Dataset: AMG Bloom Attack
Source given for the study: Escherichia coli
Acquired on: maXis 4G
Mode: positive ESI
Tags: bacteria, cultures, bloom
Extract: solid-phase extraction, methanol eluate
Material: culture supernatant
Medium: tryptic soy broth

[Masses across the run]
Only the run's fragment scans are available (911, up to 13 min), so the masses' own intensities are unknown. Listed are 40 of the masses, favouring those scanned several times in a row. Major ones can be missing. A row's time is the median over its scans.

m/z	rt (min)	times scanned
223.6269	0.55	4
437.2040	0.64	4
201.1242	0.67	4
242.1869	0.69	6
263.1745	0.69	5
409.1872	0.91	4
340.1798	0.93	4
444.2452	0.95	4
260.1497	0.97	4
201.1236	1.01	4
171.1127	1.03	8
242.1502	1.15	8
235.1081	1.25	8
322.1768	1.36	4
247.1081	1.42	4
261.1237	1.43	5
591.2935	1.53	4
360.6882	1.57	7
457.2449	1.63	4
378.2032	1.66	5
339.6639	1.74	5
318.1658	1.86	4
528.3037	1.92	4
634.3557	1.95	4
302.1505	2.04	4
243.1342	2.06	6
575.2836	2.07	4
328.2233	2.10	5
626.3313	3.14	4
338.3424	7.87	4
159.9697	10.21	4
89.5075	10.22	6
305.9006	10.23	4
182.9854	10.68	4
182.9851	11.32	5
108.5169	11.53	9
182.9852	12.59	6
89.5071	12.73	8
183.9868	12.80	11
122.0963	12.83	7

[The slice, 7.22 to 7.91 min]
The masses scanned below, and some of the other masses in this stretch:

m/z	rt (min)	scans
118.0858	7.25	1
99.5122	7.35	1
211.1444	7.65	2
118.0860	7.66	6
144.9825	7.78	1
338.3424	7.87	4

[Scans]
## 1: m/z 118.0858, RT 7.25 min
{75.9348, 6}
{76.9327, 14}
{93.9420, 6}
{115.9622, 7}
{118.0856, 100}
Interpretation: Ion formula probably C5H12NO2+.

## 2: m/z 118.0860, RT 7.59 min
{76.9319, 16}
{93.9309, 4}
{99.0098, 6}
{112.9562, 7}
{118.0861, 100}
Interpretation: Ion formula probably C5H12NO2+.

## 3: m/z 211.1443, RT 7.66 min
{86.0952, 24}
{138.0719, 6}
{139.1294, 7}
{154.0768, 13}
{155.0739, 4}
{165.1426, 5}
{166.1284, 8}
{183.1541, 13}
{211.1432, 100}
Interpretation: Ion C11H19N2O2+, likely [M+H]+ of C11H18N2O2; structure open.

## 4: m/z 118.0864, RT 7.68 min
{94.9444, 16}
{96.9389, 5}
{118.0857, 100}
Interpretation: Ion formula probably C5H12NO2+. This scan alone may not settle the call.

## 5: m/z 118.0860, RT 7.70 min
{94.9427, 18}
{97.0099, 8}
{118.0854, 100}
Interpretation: Ion formula C5H12NO2+; adduct and structure open. This scan alone may not settle the call.

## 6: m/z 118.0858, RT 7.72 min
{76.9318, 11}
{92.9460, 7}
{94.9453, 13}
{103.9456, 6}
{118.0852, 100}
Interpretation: Ion formula probably C5H12NO2+.

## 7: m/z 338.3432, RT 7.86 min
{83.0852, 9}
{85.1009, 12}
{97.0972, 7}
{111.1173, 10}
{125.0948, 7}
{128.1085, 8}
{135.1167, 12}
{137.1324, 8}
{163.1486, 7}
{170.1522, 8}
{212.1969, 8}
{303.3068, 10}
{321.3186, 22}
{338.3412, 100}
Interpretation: Ion formula probably C22H44NO+.

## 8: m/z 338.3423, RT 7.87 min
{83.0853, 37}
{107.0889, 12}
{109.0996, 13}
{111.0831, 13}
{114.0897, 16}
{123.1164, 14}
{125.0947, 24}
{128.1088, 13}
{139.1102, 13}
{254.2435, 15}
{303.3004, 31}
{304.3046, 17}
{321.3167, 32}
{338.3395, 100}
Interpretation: Likely the lipid FA 22:1 amide (C22H43NO, [M+H]+).

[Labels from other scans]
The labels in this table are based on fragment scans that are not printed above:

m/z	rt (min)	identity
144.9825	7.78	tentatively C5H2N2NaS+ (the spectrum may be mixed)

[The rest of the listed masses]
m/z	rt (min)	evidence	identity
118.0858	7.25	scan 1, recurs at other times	tentatively C5H12NO2+ (perhaps background, or a peak's tail)
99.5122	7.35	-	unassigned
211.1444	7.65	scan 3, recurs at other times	probably C11H18N2O2 [M+H]+ (perhaps background, or a peak's tail)
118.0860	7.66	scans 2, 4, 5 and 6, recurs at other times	tentatively C5H12NO2+ (perhaps background, or a peak's tail)
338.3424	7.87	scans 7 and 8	likely FA 22:1 amide, C22H43NO [M+H]+, usually a lab contaminant